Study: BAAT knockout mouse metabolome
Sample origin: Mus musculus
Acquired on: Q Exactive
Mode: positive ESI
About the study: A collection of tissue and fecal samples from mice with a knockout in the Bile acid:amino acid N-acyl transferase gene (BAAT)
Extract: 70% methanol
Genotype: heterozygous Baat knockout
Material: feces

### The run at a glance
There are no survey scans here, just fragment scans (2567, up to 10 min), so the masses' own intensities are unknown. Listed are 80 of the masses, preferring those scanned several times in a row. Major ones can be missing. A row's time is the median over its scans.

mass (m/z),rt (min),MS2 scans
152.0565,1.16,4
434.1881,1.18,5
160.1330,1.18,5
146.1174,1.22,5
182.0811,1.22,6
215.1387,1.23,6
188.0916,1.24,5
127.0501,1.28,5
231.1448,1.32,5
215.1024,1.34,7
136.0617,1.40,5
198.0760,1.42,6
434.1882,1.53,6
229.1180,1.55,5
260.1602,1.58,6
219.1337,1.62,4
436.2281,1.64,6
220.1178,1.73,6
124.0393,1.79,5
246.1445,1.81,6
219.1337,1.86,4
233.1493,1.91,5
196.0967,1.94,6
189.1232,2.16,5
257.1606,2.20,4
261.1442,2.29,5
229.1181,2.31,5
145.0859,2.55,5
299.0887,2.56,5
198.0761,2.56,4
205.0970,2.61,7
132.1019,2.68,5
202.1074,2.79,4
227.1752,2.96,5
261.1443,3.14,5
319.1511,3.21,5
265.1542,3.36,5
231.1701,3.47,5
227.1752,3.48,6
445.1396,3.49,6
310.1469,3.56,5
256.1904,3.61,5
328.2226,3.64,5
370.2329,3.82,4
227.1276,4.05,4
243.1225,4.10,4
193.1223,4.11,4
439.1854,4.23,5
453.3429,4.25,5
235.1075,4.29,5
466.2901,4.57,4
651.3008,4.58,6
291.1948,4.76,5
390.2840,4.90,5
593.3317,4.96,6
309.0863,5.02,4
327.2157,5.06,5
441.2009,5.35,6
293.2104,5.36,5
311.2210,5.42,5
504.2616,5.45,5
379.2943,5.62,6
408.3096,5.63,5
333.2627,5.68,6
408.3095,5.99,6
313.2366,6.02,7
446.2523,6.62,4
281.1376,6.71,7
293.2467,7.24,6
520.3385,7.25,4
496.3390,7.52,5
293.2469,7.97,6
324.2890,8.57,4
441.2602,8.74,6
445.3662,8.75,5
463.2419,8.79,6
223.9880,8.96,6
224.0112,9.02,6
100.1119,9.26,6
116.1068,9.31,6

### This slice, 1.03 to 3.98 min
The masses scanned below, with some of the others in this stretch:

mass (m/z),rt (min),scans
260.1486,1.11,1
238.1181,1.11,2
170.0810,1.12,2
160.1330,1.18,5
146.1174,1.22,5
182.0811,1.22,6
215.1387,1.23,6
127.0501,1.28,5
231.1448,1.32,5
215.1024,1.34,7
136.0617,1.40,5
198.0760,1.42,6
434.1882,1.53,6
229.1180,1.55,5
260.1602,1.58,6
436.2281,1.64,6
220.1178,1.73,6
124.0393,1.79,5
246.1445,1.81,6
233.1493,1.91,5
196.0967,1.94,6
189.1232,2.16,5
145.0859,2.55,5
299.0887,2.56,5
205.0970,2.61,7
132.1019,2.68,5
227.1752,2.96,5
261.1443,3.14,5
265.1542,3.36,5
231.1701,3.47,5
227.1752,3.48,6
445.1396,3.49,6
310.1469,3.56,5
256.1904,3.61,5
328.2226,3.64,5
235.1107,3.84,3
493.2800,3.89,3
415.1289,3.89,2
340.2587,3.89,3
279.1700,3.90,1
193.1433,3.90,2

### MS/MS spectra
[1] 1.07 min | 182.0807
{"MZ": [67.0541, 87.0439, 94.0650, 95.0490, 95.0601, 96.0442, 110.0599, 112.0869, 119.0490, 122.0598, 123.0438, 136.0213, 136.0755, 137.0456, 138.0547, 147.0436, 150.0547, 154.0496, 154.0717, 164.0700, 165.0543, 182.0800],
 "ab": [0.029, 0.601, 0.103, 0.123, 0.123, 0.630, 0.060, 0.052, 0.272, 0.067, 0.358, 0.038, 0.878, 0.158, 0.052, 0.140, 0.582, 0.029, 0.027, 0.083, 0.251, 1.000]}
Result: Likely formula C9H11NO3 ([M+H]+, ion C9H12NO3+). (p = 0.71).
Structure candidates for C9H11NO3 [M+H]+, most likely first:
  Tyrosine, NC(Cc1ccc(O)cc1)C(=O)O, p=0.10
  other, p=0.90
Annotated peaks:
  87.0439 = C4H7O2+ (C5H5NO lost)
  94.0650 = C6H8N+ (C3H4O3 lost)
  95.0490 = C6H7O+ (C3H5NO2 lost)
  96.0442 = C5H6NO+ (C4H6O2 lost)
  110.0599 = C6H8NO+ (C3H4O2 lost)
  119.0490 = C8H7O+ (CH5NO2 lost)
  122.0598 = C7H8NO+ (C2H4O2 lost)
  123.0438 = C7H7O2+ (C2H5NO lost)
  136.0755 = C8H10NO+ (CH2O2 lost)
  138.0547 = C7H8NO2+ (C2H4O lost)
  147.0436 = C9H7O2+ (H2O + NH3 lost)
  150.0547 = C8H8NO2+ (CH4O lost)
  164.0700 = C9H10NO2+ (H2O lost)
  165.0543 = C9H9O3+ (NH3 lost)
  182.0800 = C9H12NO3+ (precursor)

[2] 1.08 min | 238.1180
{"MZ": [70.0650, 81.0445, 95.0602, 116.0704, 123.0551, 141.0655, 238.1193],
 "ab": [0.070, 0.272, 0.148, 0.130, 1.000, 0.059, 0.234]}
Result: Likely formula C11H15N3O3 ([M+H]+, ion C11H16N3O3+). (p = 0.99). Class: Carboxylic acids and derivatives.
Structure candidates for C11H15N3O3 [M+H]+, most likely first:
  O=C(O)C1CCCN1C(=O)CCc1c[nH]cn1 (in silico), p=0.21
  other, p=0.79
Annotated peaks:
  70.0650 = C4H8N+
  81.0445 = C4H5N2+
  95.0602 = C5H7N2+
  116.0704 = C5H10NO2+
  123.0551 = C6H7N2O+
  141.0655 = C6H9N2O2+ (C5H7NO lost)
  238.1193 = C11H16N3O3+ (precursor)

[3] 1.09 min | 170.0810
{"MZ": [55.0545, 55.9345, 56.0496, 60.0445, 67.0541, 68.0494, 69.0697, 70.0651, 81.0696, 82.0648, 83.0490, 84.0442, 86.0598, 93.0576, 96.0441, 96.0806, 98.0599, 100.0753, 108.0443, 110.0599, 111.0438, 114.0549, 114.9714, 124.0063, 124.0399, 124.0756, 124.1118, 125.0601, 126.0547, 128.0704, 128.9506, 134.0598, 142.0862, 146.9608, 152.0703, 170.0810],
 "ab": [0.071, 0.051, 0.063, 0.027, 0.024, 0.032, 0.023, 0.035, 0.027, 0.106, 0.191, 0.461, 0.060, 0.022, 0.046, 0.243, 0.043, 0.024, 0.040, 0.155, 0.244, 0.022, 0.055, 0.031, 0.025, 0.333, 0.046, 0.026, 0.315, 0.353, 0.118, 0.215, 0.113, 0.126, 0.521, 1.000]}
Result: The ion is C8H12NO3+. May be an in-source fragment. (p = 1.00).
Annotated peaks:
  55.0545 = C4H7+
  56.0496 = C3H6N+
  60.0445 = C2H6NO+
  67.0541 = C5H7+
  68.0494 = C4H6N+
  69.0697 = C5H9+
  70.0651 = C4H8N+
  81.0696 = C6H9+ (C2H3NO3 lost)
  82.0648 = C5H8N+ (C3H4O3 lost)
  83.0490 = C5H7O+ (C3H5NO2 lost)
  84.0442 = C4H6NO+ (C4H6O2 lost)
  86.0598 = C4H8NO+ (C4H4O2 lost)
  96.0441 = C5H6NO+ (C3H6O2 lost)
  96.0806 = C6H10N+ (C2H2O3 lost)
  98.0599 = C5H8NO+ (C3H4O2 lost)
  100.0753 = C5H10NO+ (C3H2O2 lost)
  108.0443 = C6H6NO+ (C2H6O2 lost)
  110.0599 = C6H8NO+ (C2H4O2 lost)
  111.0438 = C6H7O2+ (C2H5NO lost)
  114.0549 = C5H8NO2+ (C3H4O lost)
  124.0399 = C6H6NO2+ (C2H6O lost)
  124.0756 = C7H10NO+ (CH2O2 lost)
  125.0601 = C7H9O2+ (CH3NO lost)
  126.0547 = C6H8NO2+ (C2H4O lost)
  128.0704 = C6H10NO2+ (C2H2O lost)
  134.0598 = C8H8NO+ (2 H2O lost)
  142.0862 = C7H12NO2+ (CO lost)
  152.0703 = C8H10NO2+ (H2O lost)
  170.0810 = C8H12NO3+ (precursor)

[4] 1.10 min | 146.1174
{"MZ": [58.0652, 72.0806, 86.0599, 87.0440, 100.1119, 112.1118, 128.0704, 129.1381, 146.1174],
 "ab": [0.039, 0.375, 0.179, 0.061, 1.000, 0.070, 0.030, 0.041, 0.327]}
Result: The ion is C7H16NO2+. (p = 1.00).
Annotated peaks:
  72.0806 = C4H10N+ (C3H6O2 lost)
  86.0599 = C4H8NO+ (C3H8O lost)
  87.0440 = C4H7O2+ (C3H9N lost)
  100.1119 = C6H14N+ (CH2O2 lost)
  146.1174 = C7H16NO2+ (precursor)

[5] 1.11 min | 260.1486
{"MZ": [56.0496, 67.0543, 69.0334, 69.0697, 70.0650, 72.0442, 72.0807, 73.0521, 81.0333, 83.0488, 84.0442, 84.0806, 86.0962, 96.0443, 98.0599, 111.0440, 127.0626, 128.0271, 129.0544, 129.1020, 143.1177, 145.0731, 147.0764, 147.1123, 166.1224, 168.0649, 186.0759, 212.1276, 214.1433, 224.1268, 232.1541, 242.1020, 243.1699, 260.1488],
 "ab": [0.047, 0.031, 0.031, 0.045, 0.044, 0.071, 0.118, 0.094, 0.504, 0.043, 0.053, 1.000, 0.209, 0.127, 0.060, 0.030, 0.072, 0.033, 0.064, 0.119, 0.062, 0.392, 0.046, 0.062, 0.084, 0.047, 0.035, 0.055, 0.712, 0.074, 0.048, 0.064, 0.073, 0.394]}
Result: The ion is C12H22NO5+. (p = 0.98). Class: Carboxylic acids and derivatives.
Annotated peaks:
  56.0496 = C3H6N+
  69.0697 = C5H9+
  70.0650 = C4H8N+
  72.0442 = C3H6NO+
  72.0807 = C4H10N+
  81.0333 = C5H5O+
  83.0488 = C5H7O+
  84.0442 = C4H6NO+
  84.0806 = C5H10N+
  86.0962 = C5H12N+
  96.0443 = C5H6NO+
  98.0599 = C5H8NO+
  129.0544 = C6H9O3+
  166.1224 = C10H16NO+ (C2H6O4 lost)
  212.1276 = C11H18NO3+ (CH4O2 lost)
  214.1433 = C11H20NO3+ (CH2O2 lost)
  224.1268 = C12H18NO3+ (2 H2O lost)
  232.1541 = C11H22NO4+ (CO lost)
  260.1488 = C12H22NO5+ (precursor)

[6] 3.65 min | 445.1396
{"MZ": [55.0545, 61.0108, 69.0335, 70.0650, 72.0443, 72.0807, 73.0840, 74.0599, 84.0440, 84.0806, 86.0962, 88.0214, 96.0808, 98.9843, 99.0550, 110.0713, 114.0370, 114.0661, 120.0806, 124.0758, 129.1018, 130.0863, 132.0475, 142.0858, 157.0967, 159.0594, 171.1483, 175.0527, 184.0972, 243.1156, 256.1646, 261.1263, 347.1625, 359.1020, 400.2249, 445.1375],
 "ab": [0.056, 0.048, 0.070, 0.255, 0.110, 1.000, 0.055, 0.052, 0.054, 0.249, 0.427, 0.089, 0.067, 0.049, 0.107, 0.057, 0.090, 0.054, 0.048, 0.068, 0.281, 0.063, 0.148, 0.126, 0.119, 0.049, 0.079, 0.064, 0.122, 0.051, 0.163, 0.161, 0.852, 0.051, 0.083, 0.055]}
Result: Likely formula C15H29N2O9PS ([M+H]+, ion C15H30N2O9PS+). (p = 0.79).
Structure candidates for C15H29N2O9PS [M+H]+, most likely first:
  CC(O)CC(=O)SCCNC(=O)CCNC(=O)C(O)C(C)(C)COP(=O)(O)O (in silico), p=0.12
  other, p=0.88
Annotated peaks:
  55.0545 = C4H7+
  61.0108 = C2H5S+
  69.0335 = C4H5O+
  70.0650 = C4H8N+
  72.0443 = C3H6NO+
  72.0807 = C4H10N+
  74.0599 = C3H8NO+
  84.0440 = C4H6NO+
  84.0806 = C5H10N+
  86.0962 = C5H12N+
  88.0214 = C3H6NS+
  96.0808 = C6H10N+
  98.9843 = H4O4P+
  99.0550 = C4H7N2O+
  114.0370 = C5H8NS+
  120.0806 = C8H10N+
  124.0758 = C7H10NO+
  129.1018 = C6H13N2O+
  130.0863 = C6H12NO2+
  132.0475 = C5H10NOS+
  142.0858 = C7H12NO2+
  157.0967 = C7H13N2O2+
  171.1483 = C9H19N2O+
  175.0527 = C6H11N2O2S+
  184.0972 = C9H14NO3+
  243.1156 = C11H19N2O2S+
  261.1263 = C11H21N2O3S+
  347.1625 = C15H27N2O5S+ (H3PO4 lost)
  359.1020 = C11H24N2O7PS+ (C4H6O2 lost)
  445.1375 = C15H30N2O9PS+ (precursor)

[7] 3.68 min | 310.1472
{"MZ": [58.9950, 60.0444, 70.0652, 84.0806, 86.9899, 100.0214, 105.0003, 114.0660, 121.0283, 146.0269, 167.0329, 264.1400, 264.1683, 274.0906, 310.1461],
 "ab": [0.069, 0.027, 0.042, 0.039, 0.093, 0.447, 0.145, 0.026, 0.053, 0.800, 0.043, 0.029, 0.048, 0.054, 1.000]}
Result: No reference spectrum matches. Candidate ion formulas, none certain: C16H24NO3S+ 0.82. Top candidate: [M+H]+ of C16H23NO3S. Assuming C16H24NO3S+: assigned product ions: 146.0269 C5H8NO2S+, 121.0283 C7H5O2+, 105.0003 C3H5O2S+, 100.0214 C4H6NS+, 86.9899 C3H3OS+, 84.0806 C5H10N+, 70.0652 C4H8N+, 58.9950 C2H3S+.

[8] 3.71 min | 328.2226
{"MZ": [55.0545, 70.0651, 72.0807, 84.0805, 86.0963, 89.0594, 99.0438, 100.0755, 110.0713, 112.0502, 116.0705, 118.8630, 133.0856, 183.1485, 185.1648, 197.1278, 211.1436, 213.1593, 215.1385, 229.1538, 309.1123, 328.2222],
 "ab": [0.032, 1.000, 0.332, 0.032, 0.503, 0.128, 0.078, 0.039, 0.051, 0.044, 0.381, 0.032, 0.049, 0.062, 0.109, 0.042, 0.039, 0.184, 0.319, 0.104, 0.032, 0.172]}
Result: Likely formula C16H29N3O4 ([M+H]+, ion C16H30N3O4+). (p = 0.98).
Structure candidates for C16H29N3O4 [M+H]+, most likely first:
  Ile-Val-Pro, CCC(C)C(N)C(=O)NC(C(=O)N1CCCC1C(=O)O)C(C)C, p=0.14
  Leu-Val-Pro, CC(C)CC(N)C(=O)NC(C(=O)N1CCCC1C(=O)O)C(C)C, p=0.06
  Val-Ile-Pro, CCC(C)C(NC(=O)C(N)C(C)C)C(=O)N1CCCC1C(=O)O, p=0.06
  other, p=0.74
Annotated peaks:
  70.0651 = C4H8N+
  72.0807 = C4H10N+
  86.0963 = C5H12N+
  99.0438 = C5H7O2+
  110.0713 = C5H8N3+
  112.0502 = C4H6N3O+
  116.0705 = C5H10NO2+
  183.1485 = C10H19N2O+
  185.1648 = C10H21N2O+
  197.1278 = C10H17N2O2+
  213.1593 = C11H21N2O2+
  215.1385 = C10H19N2O3+
  229.1538 = C11H21N2O3+ (C5H9NO lost)
  328.2222 = C16H30N3O4+ (precursor)

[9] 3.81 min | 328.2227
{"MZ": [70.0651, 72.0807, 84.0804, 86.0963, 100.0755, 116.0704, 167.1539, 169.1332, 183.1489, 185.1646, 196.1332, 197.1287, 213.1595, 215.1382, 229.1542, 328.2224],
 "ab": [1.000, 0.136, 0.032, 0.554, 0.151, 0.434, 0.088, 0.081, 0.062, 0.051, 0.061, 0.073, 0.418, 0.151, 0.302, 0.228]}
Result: Likely formula C16H29N3O4 ([M+H]+, ion C16H30N3O4+). (p = 0.99). Class: Carboxylic acids and derivatives.
Structure candidates for C16H29N3O4 [M+H]+, most likely first:
  Ile-Val-Pro, CCC(C)C(N)C(=O)NC(C(=O)N1CCCC1C(=O)O)C(C)C, p=0.14
  Leu-Val-Pro, CC(C)CC(N)C(=O)NC(C(=O)N1CCCC1C(=O)O)C(C)C, p=0.06
  Val-Ile-Pro, CCC(C)C(NC(=O)C(N)C(C)C)C(=O)N1CCCC1C(=O)O, p=0.06
  other, p=0.74
Annotated peaks:
  70.0651 = C4H8N+
  72.0807 = C4H10N+
  86.0963 = C5H12N+
  100.0755 = C5H10NO+
  116.0704 = C5H10NO2+
  167.1539 = C10H19N2+
  169.1332 = C9H17N2O+
  183.1489 = C10H19N2O+
  185.1646 = C10H21N2O+
  196.1332 = C11H18NO2+
  197.1287 = C10H17N2O2+
  213.1595 = C11H21N2O2+
  215.1382 = C10H19N2O3+
  229.1542 = C11H21N2O3+ (C5H9NO lost)
  328.2224 = C16H30N3O4+ (precursor)

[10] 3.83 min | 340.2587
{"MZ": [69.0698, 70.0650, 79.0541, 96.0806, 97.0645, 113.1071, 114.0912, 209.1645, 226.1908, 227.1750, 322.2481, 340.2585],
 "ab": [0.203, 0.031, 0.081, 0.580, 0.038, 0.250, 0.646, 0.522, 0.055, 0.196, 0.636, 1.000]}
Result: Likely O=C1CCCCCNC(=O)CCCCCNC(=O)CCCCCN1 (C18H33N3O3, [M+H]+). (p = 0.75). Class: Lactams.
Structure candidates for C18H33N3O3 [M+H]+, most likely first:
  O=C1CCCCCNC(=O)CCCCCNC(=O)CCCCCN1, p=0.75
  other, p=0.25
Annotated peaks:
  69.0698 = C5H9+
  70.0650 = C4H8N+
  79.0541 = C6H7+
  96.0806 = C6H10N+
  97.0645 = C6H9O+
  113.1071 = C6H13N2+
  114.0912 = C6H12NO+
  209.1645 = C12H21N2O+
  226.1908 = C12H24N3O+
  227.1750 = C12H23N2O2+
  322.2481 = C18H32N3O2+ (H2O lost)
  340.2585 = C18H34N3O3+ (precursor)

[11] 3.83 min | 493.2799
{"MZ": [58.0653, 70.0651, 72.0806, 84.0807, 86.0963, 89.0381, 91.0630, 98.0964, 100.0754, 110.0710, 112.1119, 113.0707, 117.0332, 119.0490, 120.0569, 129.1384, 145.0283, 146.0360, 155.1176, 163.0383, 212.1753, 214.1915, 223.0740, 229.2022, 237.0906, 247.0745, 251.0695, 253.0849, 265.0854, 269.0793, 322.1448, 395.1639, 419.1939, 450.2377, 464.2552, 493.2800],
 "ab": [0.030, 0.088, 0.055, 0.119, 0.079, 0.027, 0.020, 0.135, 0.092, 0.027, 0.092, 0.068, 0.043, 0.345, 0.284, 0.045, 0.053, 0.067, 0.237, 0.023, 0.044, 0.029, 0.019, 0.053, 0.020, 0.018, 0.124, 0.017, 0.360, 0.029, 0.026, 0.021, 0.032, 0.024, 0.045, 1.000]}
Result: Likely formula C28H36N4O4 ([M+H]+, ion C28H37N4O4+). (p = 0.77).
Structure candidates for C28H36N4O4 [M+H]+, most likely first:
  O=C1C2c3cc(ccc3OC2c2ccc(O)cc2)C2CC(O)=NCCCN1CCCCNCCCN2, p=0.24
  O=C1CC2NCCCNCCCCN(CCCN1)C(=O)C=Cc1ccc(O)c(c1)Oc1ccc2cc1, p=0.20
  O=C1CC2NCCCNCCCCN(CCCN1)C(=O)C1c3c(cccc32)OC1c1ccc(O)cc1, p=0.06
  O=C1CC2NCCCCNCCCN(CCCN1)C(=O)C1c3cc2ccc3OC1c1ccc(O)cc1, p=0.03
  other, p=0.47
Annotated peaks:
  58.0653 = C3H8N+
  70.0651 = C4H8N+
  72.0806 = C4H10N+
  84.0807 = C5H10N+
  86.0963 = C5H12N+
  89.0381 = C7H5+
  98.0964 = C6H12N+
  100.0754 = C5H10NO+
  110.0710 = C5H8N3+
  112.1119 = C7H14N+
  113.0707 = C5H9N2O+
  117.0332 = C8H5O+
  119.0490 = C8H7O+
  120.0569 = C8H8O+•
  129.1384 = C7H17N2+
  145.0283 = C9H5O2+
  146.0360 = C9H6O2+•
  155.1176 = C8H15N2O+
  163.0383 = C9H7O3+
  212.1753 = C11H22N3O+
  214.1915 = C11H24N3O+
  229.2022 = C11H25N4O+
  237.0906 = C16H13O2+
  247.0745 = C17H11O2+
  251.0695 = C16H11O3+
  253.0849 = C16H13O3+
  265.0854 = C17H13O3+
  419.1939 = C25H27N2O4+ (C3H10N2 lost)
  450.2377 = C26H32N3O4+ (C2H5N lost)
  464.2552 = C27H34N3O4+ (CH3N lost)
  493.2800 = C28H37N4O4+ (precursor)

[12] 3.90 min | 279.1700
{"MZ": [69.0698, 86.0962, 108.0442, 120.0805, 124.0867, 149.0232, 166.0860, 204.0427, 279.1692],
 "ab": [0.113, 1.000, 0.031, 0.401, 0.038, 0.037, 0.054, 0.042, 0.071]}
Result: [M+H]+ of C15H22N2O3; a weak lead is H-Leu-Phe-OH, CC(C)CC(N)C(=O)NC(Cc1ccccc1)C(=O)O or something close to it. (p = 0.52). Class: Carboxylic acids and derivatives.
Annotated peaks:
  69.0698 = C5H9+
  86.0962 = C5H12N+
  120.0805 = C8H10N+
  166.0860 = C9H12NO2+
  279.1692 = C15H23N2O3+ (precursor)

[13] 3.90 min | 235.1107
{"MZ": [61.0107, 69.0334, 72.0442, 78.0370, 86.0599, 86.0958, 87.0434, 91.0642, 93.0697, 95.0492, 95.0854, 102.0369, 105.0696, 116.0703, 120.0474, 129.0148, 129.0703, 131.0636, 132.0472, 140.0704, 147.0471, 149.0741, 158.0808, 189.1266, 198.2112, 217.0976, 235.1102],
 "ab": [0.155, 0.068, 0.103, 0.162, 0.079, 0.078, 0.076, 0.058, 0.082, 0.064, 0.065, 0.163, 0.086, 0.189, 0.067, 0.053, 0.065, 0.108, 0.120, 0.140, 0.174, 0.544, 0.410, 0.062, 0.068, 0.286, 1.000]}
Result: Tentative composition C9H19N2O3S+. (p = 0.54).
Annotated peaks:
  61.0107 = C2H5S+
  69.0334 = C4H5O+
  72.0442 = C3H6NO+
  78.0370 = C2H8NS+
  86.0599 = C4H8NO+
  86.0958 = C5H12N+
  87.0434 = C4H7O2+
  93.0697 = C7H9+
  95.0492 = C6H7O+
  95.0854 = C7H11+
  102.0369 = C4H8NS+
  105.0696 = C8H9+
  116.0703 = C5H10NO2+
  120.0474 = C4H10NOS+
  131.0636 = C5H11N2S+
  132.0472 = C5H10NOS+
  140.0704 = C7H10NO2+
  147.0471 = C6H11O2S+ (C3H8N2O lost)
  149.0741 = C5H13N2OS+ (C4H6O2 lost)
  158.0808 = C7H12NO3+ (C2H7NS lost)
  235.1102 = C9H19N2O3S+ (precursor)

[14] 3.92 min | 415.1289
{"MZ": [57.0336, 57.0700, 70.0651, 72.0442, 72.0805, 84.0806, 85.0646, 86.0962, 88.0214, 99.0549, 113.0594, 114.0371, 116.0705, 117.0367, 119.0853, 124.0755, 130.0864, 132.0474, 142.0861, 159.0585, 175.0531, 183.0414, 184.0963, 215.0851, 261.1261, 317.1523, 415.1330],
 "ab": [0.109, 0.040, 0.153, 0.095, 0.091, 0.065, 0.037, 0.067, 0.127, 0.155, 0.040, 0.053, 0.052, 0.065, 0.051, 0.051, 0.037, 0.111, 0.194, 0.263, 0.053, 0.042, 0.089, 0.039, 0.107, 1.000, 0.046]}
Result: Likely CCC(=O)SCCNC(=O)CCNC(=O)C(O)C(C)(C)COP(=O)(O)O (C14H27N2O8PS, [M+H]+). (p = 0.77). Class: Carboxylic acids and derivatives.
Structure candidates for C14H27N2O8PS [M+H]+, most likely first:
  CCC(=O)SCCNC(=O)CCNC(=O)C(O)C(C)(C)COP(=O)(O)O, p=0.77
  other, p=0.23
Annotated peaks:
  57.0336 = C3H5O+
  57.0700 = C4H9+
  70.0651 = C4H8N+
  72.0442 = C3H6NO+
  72.0805 = C4H10N+
  84.0806 = C5H10N+
  86.0962 = C5H12N+
  88.0214 = C3H6NS+
  99.0549 = C4H7N2O+
  114.0371 = C5H8NS+
  116.0705 = C5H10NO2+
  117.0367 = C5H9OS+ from *CCSC(=O)CC
  119.0853 = C9H11+
  124.0755 = C7H10NO+
  132.0474 = C5H10NOS+ from *NCCSC(=O)CC
  142.0861 = C7H12NO2+
  159.0585 = C6H11N2OS+
  183.0414 = C5H12O5P+ from *C(O)C(C)(C)COP(=O)(O)O
  184.0963 = C9H14NO3+
  261.1261 = C11H21N2O3S+
  317.1523 = C14H25N2O4S+ from *CC(C)(C)C(O)C(=O)NCCC(=O)NCCSC(=O)CC
  415.1330 = C14H28N2O8PS+ (precursor)

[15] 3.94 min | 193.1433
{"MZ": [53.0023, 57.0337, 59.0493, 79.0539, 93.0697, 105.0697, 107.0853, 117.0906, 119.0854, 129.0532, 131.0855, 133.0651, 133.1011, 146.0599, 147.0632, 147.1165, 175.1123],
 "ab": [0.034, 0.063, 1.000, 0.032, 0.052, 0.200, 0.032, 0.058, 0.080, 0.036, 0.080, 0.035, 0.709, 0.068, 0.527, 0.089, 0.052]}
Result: Tentative composition C9H21O4+.

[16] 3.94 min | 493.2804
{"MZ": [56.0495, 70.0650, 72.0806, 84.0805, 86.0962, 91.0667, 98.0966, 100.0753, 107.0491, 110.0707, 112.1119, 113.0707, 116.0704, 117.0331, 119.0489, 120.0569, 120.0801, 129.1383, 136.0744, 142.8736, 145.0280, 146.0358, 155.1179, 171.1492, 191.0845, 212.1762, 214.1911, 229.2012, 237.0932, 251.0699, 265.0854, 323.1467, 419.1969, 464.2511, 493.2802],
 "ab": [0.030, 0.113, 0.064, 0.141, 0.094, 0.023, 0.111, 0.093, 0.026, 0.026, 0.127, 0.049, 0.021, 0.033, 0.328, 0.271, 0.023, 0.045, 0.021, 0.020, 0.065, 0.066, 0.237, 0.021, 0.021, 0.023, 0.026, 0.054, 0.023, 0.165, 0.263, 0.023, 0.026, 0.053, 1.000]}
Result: Likely formula C28H36N4O4 ([M+H]+, ion C28H37N4O4+). (p = 0.76).
Structure candidates for C28H36N4O4 [M+H]+, most likely first:
  O=C1C2c3cc(ccc3OC2c2ccc(O)cc2)C2CC(O)=NCCCN1CCCCNCCCN2, p=0.24
  O=C1CC2NCCCNCCCCN(CCCN1)C(=O)C=Cc1ccc(O)c(c1)Oc1ccc2cc1, p=0.20
  O=C1CC2NCCCNCCCCN(CCCN1)C(=O)C1c3c(cccc32)OC1c1ccc(O)cc1, p=0.06
  O=C1CC2NCCCCNCCCN(CCCN1)C(=O)C1c3cc2ccc3OC1c1ccc(O)cc1, p=0.03
  other, p=0.47
Annotated peaks:
  56.0495 = C3H6N+
  70.0650 = C4H8N+
  72.0806 = C4H10N+
  84.0805 = C5H10N+
  86.0962 = C5H12N+
  98.0966 = C6H12N+
  100.0753 = C5H10NO+
  107.0491 = C7H7O+
  110.0707 = C5H8N3+
  112.1119 = C7H14N+
  113.0707 = C5H9N2O+
  116.0704 = C5H10NO2+
  117.0331 = C8H5O+
  119.0489 = C8H7O+
  120.0569 = C8H8O+•
  120.0801 = C8H10N+
  129.1383 = C7H17N2+
  145.0280 = C9H5O2+
  146.0358 = C9H6O2+•
  155.1179 = C8H15N2O+
  171.1492 = C9H19N2O+
  191.0845 = C15H11+
  212.1762 = C11H22N3O+
  214.1911 = C11H24N3O+
  229.2012 = C11H25N4O+
  251.0699 = C16H11O3+
  265.0854 = C17H13O3+
  419.1969 = C25H27N2O4+ (C3H10N2 lost)
  493.2802 = C28H37N4O4+ (precursor)

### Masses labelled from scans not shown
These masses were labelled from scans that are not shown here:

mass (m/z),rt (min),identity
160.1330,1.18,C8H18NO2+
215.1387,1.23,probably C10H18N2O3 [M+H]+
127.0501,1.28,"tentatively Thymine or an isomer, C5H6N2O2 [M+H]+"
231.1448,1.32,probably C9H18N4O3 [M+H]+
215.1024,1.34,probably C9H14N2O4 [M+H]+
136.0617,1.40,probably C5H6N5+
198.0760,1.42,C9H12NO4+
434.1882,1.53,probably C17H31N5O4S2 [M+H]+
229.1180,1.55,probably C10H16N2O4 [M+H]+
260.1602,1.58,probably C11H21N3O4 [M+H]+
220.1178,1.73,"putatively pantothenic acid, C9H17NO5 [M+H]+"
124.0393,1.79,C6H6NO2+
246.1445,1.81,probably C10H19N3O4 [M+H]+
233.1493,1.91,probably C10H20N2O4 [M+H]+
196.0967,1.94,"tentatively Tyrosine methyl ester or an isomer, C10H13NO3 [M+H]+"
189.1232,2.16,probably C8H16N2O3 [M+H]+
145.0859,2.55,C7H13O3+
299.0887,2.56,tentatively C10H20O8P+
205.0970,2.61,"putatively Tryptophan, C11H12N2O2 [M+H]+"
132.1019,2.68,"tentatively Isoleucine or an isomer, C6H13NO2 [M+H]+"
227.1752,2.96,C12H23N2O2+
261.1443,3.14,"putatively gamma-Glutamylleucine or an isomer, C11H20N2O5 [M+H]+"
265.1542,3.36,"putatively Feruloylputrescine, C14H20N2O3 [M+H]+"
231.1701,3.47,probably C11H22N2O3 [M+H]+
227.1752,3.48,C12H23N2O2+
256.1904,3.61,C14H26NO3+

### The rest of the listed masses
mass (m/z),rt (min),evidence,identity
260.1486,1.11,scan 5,C12H22NO5+
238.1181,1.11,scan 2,probably C11H15N3O3 [M+H]+
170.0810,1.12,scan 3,C8H12NO3+
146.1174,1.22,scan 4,C7H16NO2+
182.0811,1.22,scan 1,probably C9H11NO3 [M+H]+
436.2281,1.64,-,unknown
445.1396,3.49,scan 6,probably C15H29N2O9PS [M+H]+
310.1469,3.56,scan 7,unknown
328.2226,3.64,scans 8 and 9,probably C16H29N3O4 [M+H]+
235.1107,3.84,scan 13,tentatively C9H19N2O3S+
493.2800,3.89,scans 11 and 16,probably C28H36N4O4 [M+H]+
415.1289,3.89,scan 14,"likely CCC(=O)SCCNC(=O)CCNC(=O)C(O)C(C)(C)COP(=O)(O)O, C14H27N2O8PS [M+H]+"
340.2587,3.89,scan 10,"likely O=C1CCCCCNC(=O)CCCCCNC(=O)CCCCCN1, C18H33N3O3 [M+H]+, usually a lab contaminant"
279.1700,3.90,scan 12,"tentatively H-Leu-Phe-OH or an isomer, C15H22N2O3 [M+H]+"
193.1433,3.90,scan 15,tentatively C9H21O4+